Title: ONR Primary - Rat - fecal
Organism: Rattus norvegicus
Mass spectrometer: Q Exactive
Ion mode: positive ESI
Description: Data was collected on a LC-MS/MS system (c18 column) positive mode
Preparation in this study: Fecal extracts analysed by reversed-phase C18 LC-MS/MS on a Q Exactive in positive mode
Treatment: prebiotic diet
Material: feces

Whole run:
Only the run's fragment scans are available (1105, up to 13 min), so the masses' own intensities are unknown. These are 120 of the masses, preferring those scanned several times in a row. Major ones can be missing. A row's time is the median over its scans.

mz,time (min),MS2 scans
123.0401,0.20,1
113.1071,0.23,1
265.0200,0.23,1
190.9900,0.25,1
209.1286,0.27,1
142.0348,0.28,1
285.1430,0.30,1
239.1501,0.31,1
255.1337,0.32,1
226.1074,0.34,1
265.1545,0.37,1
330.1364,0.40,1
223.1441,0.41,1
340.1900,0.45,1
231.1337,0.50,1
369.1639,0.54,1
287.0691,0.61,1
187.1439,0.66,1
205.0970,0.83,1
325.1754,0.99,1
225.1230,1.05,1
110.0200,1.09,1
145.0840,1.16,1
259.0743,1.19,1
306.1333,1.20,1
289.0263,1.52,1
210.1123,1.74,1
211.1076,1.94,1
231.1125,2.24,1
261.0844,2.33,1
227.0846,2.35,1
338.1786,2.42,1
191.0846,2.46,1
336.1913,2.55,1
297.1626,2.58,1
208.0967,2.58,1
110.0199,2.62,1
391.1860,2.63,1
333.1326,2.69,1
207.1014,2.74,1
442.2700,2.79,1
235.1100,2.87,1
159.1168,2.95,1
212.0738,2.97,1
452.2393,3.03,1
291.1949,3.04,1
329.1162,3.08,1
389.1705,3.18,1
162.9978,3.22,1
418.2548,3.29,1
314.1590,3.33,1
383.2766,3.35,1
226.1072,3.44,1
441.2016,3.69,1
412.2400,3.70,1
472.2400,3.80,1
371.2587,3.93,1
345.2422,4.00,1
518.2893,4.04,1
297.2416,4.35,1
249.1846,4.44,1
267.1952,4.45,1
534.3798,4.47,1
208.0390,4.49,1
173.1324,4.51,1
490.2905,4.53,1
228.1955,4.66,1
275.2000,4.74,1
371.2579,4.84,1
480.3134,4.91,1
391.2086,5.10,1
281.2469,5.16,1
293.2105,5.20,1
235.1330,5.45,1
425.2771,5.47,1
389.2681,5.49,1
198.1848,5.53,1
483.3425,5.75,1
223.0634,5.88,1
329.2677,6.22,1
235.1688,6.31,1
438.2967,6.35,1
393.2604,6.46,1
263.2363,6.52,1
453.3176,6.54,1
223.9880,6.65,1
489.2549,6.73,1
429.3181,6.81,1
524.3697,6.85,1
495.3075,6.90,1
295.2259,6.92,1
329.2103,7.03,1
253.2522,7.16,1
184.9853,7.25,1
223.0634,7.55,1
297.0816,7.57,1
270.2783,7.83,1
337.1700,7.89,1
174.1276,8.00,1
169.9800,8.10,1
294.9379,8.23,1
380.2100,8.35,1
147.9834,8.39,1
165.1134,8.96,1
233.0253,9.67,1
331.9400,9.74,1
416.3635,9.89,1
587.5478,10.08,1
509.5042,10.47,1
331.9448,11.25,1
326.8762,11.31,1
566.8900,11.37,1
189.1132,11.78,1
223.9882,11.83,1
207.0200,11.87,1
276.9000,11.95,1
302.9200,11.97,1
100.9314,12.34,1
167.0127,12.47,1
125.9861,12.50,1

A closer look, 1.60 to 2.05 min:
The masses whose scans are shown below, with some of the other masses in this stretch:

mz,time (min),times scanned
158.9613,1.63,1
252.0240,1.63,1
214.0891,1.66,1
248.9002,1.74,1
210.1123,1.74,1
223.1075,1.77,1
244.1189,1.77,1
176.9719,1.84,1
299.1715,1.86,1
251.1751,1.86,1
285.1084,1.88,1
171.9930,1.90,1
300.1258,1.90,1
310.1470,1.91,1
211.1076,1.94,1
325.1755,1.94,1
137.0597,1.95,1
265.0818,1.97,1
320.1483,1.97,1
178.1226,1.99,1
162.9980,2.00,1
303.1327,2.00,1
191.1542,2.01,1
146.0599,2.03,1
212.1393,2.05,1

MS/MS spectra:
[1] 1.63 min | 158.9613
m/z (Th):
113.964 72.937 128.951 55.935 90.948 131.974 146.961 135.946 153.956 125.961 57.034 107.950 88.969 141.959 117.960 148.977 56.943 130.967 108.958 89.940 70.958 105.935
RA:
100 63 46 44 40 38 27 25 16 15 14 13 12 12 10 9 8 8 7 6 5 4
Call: Reads as inorganic or metal-containing ion. Confidence 0.80.

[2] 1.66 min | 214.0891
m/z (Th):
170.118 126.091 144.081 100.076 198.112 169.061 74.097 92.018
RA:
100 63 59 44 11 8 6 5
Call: C10H16NO2S+; most likely C10H15NO2S as [M+H]+. No structure assigned. Confidence 0.84.
Assigned peaks: 74.097 C4H12N+; 100.076 C5H10NO+; 126.091 C7H12NO+; 144.081 C10H10N+; 170.118 C9H16NO2+

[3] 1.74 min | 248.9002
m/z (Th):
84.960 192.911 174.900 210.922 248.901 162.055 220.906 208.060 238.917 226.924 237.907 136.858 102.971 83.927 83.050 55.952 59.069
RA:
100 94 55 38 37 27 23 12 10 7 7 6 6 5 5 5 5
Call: Reads as inorganic or metal-containing ion. Confidence 0.80.

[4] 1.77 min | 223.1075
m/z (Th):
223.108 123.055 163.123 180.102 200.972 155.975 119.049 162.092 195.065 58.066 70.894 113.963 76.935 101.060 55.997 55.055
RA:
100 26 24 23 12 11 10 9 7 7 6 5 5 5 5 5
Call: [M]+ of C11H15N2O3; best candidate, uncertain: 5-(3-carbamoylpyridin-1-ium-1-yl)pentanoic acid, NC(=O)c1ccc[n+](CCCCC(=O)O)c1. Confidence 0.69.
Assigned peaks: 55.055 C4H7+; 58.066 C3H8N+; 101.060 C5H9O2+; 119.049 C8H7O+; 123.055 C6H7N2O+; 162.092 C10H12NO+; 180.102 C10H14NO2+; 223.108 precursor
Chance of each structure for C11H15N2O3 [M]+: 5-(3-carbamoylpyridin-1-ium-1-yl)pentanoic acid, NC(=O)c1ccc[n+](CCCCC(=O)O)c1 0.69; not listed 0.31

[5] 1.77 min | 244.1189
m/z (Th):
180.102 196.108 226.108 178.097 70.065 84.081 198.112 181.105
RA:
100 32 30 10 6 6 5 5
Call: C11H18NO5+; most likely C11H17NO5 as [M+H]+. No structure assigned. Confidence 0.76.
Assigned peaks: 70.065 C4H8N+; 84.081 C5H10N+; 180.102 C10H14NO2+; 226.108 C11H16NO4+

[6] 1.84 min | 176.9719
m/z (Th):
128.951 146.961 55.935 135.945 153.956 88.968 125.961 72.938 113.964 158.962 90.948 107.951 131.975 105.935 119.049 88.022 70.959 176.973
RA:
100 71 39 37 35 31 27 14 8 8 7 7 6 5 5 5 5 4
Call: Reads as inorganic or metal-containing ion. Confidence 0.80.

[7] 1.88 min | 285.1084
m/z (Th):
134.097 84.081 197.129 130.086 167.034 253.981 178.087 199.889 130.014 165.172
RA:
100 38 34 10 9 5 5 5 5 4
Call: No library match. Tentative formulas, best first: C12H17N2O6+ 0.76. The first would be C12H16N2O6 as [M+H]+. Assuming C12H17N2O6+: fragments: 197.129 C10H17N2O2+, 178.087 C10H12NO2+, 167.034 C8H7O4+, 134.097 C9H12N+, 130.086 C6H12NO2+, 130.014 C4H4NO4+, 84.081 C5H10N+.

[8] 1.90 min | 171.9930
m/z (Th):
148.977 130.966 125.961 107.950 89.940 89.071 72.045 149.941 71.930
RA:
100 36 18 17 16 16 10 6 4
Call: Reads as inorganic or metal-containing ion. Confidence 0.80.

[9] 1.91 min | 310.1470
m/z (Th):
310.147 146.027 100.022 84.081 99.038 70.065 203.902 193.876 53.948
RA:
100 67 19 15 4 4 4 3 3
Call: Ion formula probably C16H24NO3S+. This scan alone may not settle the call. Confidence 0.69.
Assigned peaks: 70.065 C4H8N+; 84.081 C5H10N+; 100.022 C4H6NS+; 146.027 C5H8NO2S+; 310.147 precursor
Chance of each structure for C16H23NO3S [M+H]+: CCC(C)(C)c1ccc(OCC2NC(C(=O)O)CS2)cc1 0.17; Cc1ccc(C(C)(C)C)c(OCC2NC(C(=O)O)CS2)c1 0.03; not listed 0.80

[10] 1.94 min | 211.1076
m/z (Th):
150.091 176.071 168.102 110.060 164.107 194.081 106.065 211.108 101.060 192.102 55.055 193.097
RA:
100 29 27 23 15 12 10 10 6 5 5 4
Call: Composition C10H15N2O3+; not identified further. Confidence 1.00.
Assigned peaks: 55.055 C4H7+; 101.060 C5H9O2+; 106.065 C7H8N+; 110.060 C6H8NO+; 150.091 C9H12NO+; 168.102 C9H14NO2+; 176.071 C10H10NO2+; 193.097 C10H13N2O2+; 194.081 C10H12NO3+; 211.108 precursor

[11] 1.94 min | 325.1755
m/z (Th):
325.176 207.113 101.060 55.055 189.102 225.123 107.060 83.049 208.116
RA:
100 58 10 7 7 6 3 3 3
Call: Ion formula probably C16H25N2O5+. This scan alone may not settle the call. Confidence 0.56.
Assigned peaks: 55.055 C4H7+; 83.049 C5H7O+; 101.060 C5H9O2+; 107.060 C6H7N2+; 189.102 C11H13N2O+; 207.113 C11H15N2O2+; 225.123 C11H17N2O3+; 325.176 precursor

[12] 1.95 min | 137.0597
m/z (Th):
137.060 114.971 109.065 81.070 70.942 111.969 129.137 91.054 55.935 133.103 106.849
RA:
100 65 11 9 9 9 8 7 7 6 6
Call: Composition C8H9O2+; not identified further.

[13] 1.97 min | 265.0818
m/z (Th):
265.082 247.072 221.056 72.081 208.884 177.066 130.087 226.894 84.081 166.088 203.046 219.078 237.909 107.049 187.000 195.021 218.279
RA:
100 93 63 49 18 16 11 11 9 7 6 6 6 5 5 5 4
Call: Ion formula probably C12H13N2O5+. Confidence 0.64.
Assigned peaks: 107.049 C7H7O+; 177.066 C9H9N2O2+; 203.046 C10H7N2O3+; 219.078 C11H11N2O3+; 221.056 C10H9N2O4+; 247.072 C12H11N2O4+; 265.082 precursor

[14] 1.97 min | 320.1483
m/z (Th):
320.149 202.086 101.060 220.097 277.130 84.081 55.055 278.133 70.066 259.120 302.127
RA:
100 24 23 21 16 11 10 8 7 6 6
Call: Ion formula probably C17H22NO5+. Confidence 0.60.
Assigned peaks: 55.055 C4H7+; 70.066 C4H8N+; 84.081 C5H10N+; 101.060 C5H9O2+; 202.086 C12H12NO2+; 220.097 C12H14NO3+; 259.120 C15H17NO3+•; 277.130 C15H19NO4+•; 320.149 precursor

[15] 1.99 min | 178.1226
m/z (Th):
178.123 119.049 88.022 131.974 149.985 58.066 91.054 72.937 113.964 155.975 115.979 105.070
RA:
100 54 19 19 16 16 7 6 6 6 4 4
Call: Composition C11H16NO+; not identified further. This scan alone may not settle the call. Confidence 0.95.
Assigned peaks: 58.066 C3H8N+; 91.054 C7H7+; 105.070 C8H9+; 119.049 C8H7O+; 178.123 precursor
Chance of each structure for C11H16NO [M]+: (2-formylphenyl)methyl-trimethylazanium, C[N+](C)(C)Cc1ccccc1C=O 0.24; (3-formylphenyl)methyl-trimethylazanium, C[N+](C)(C)Cc1cccc(C=O)c1 0.18; trimethyl(phenacyl)azanium, C[N+](C)(C)CC(=O)c1ccccc1 0.10; (4-formylphenyl)methyl-trimethylazanium, C[N+](C)(C)Cc1ccc(C=O)cc1 0.03; not listed 0.45

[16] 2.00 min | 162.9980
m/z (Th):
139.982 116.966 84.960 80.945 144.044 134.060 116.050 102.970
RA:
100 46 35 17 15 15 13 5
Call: Reads as inorganic or metal-containing ion. This scan alone may not settle the call. Confidence 0.78.

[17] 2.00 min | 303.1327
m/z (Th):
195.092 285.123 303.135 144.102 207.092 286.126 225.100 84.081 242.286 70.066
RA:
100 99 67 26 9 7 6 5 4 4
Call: [M+H]+ of C16H18N2O4; best candidate, uncertain: Aspergillspin B, OCC(O)C(O)CC(O)c1nccc2c1[nH]c1ccccc12. Confidence 0.54.
Assigned peaks: 70.066 C4H8N+; 84.081 C5H10N+; 144.102 C7H14NO2+; 195.092 C13H11N2+; 207.092 C14H11N2+; 285.123 C16H17N2O3+; 303.135 precursor
Chance of each structure for C16H18N2O4 [M+H]+: Aspergillspin B, OCC(O)C(O)CC(O)c1nccc2c1[nH]c1ccccc12 0.54; not listed 0.46

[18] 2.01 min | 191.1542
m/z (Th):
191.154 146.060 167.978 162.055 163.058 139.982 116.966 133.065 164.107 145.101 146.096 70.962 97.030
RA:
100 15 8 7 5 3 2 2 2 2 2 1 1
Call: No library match. No formula scored well. Neutral losses: C2H7N to 146.096. Small ions: 146.096 C10H12N+, 145.101 C11H13+.

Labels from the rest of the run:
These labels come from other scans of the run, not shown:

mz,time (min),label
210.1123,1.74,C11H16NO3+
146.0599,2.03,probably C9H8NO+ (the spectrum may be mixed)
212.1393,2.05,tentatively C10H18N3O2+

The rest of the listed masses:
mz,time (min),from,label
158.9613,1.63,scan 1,probably an inorganic or metal-containing ion
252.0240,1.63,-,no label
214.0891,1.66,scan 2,probably C10H15NO2S [M+H]+
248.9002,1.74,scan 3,probably an inorganic or metal-containing ion
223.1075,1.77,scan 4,"tentatively 5-(3-carbamoylpyridin-1-ium-1-yl)pentanoic acid, C11H15N2O3 [M]+"
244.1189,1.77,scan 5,probably C11H17NO5 [M+H]+
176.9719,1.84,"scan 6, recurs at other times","probably an inorganic or metal-containing ion (perhaps background, or a peak's tail)"
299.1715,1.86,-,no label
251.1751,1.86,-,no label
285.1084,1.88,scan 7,no label
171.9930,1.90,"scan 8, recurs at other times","probably an inorganic or metal-containing ion (perhaps background, or a peak's tail)"
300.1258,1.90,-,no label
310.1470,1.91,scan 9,tentatively C16H24NO3S+
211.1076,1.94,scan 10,C10H15N2O3+
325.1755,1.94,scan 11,tentatively C16H25N2O5+
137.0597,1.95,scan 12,probably C8H9O2+
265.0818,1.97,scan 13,tentatively C12H13N2O5+
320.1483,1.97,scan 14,tentatively C17H22NO5+
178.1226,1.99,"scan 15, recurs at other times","probably C11H16NO+ (perhaps background, or a peak's tail)"
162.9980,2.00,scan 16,probably an inorganic or metal-containing ion
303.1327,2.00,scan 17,"tentatively Aspergillspin B, C16H18N2O4 [M+H]+"
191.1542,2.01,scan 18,no label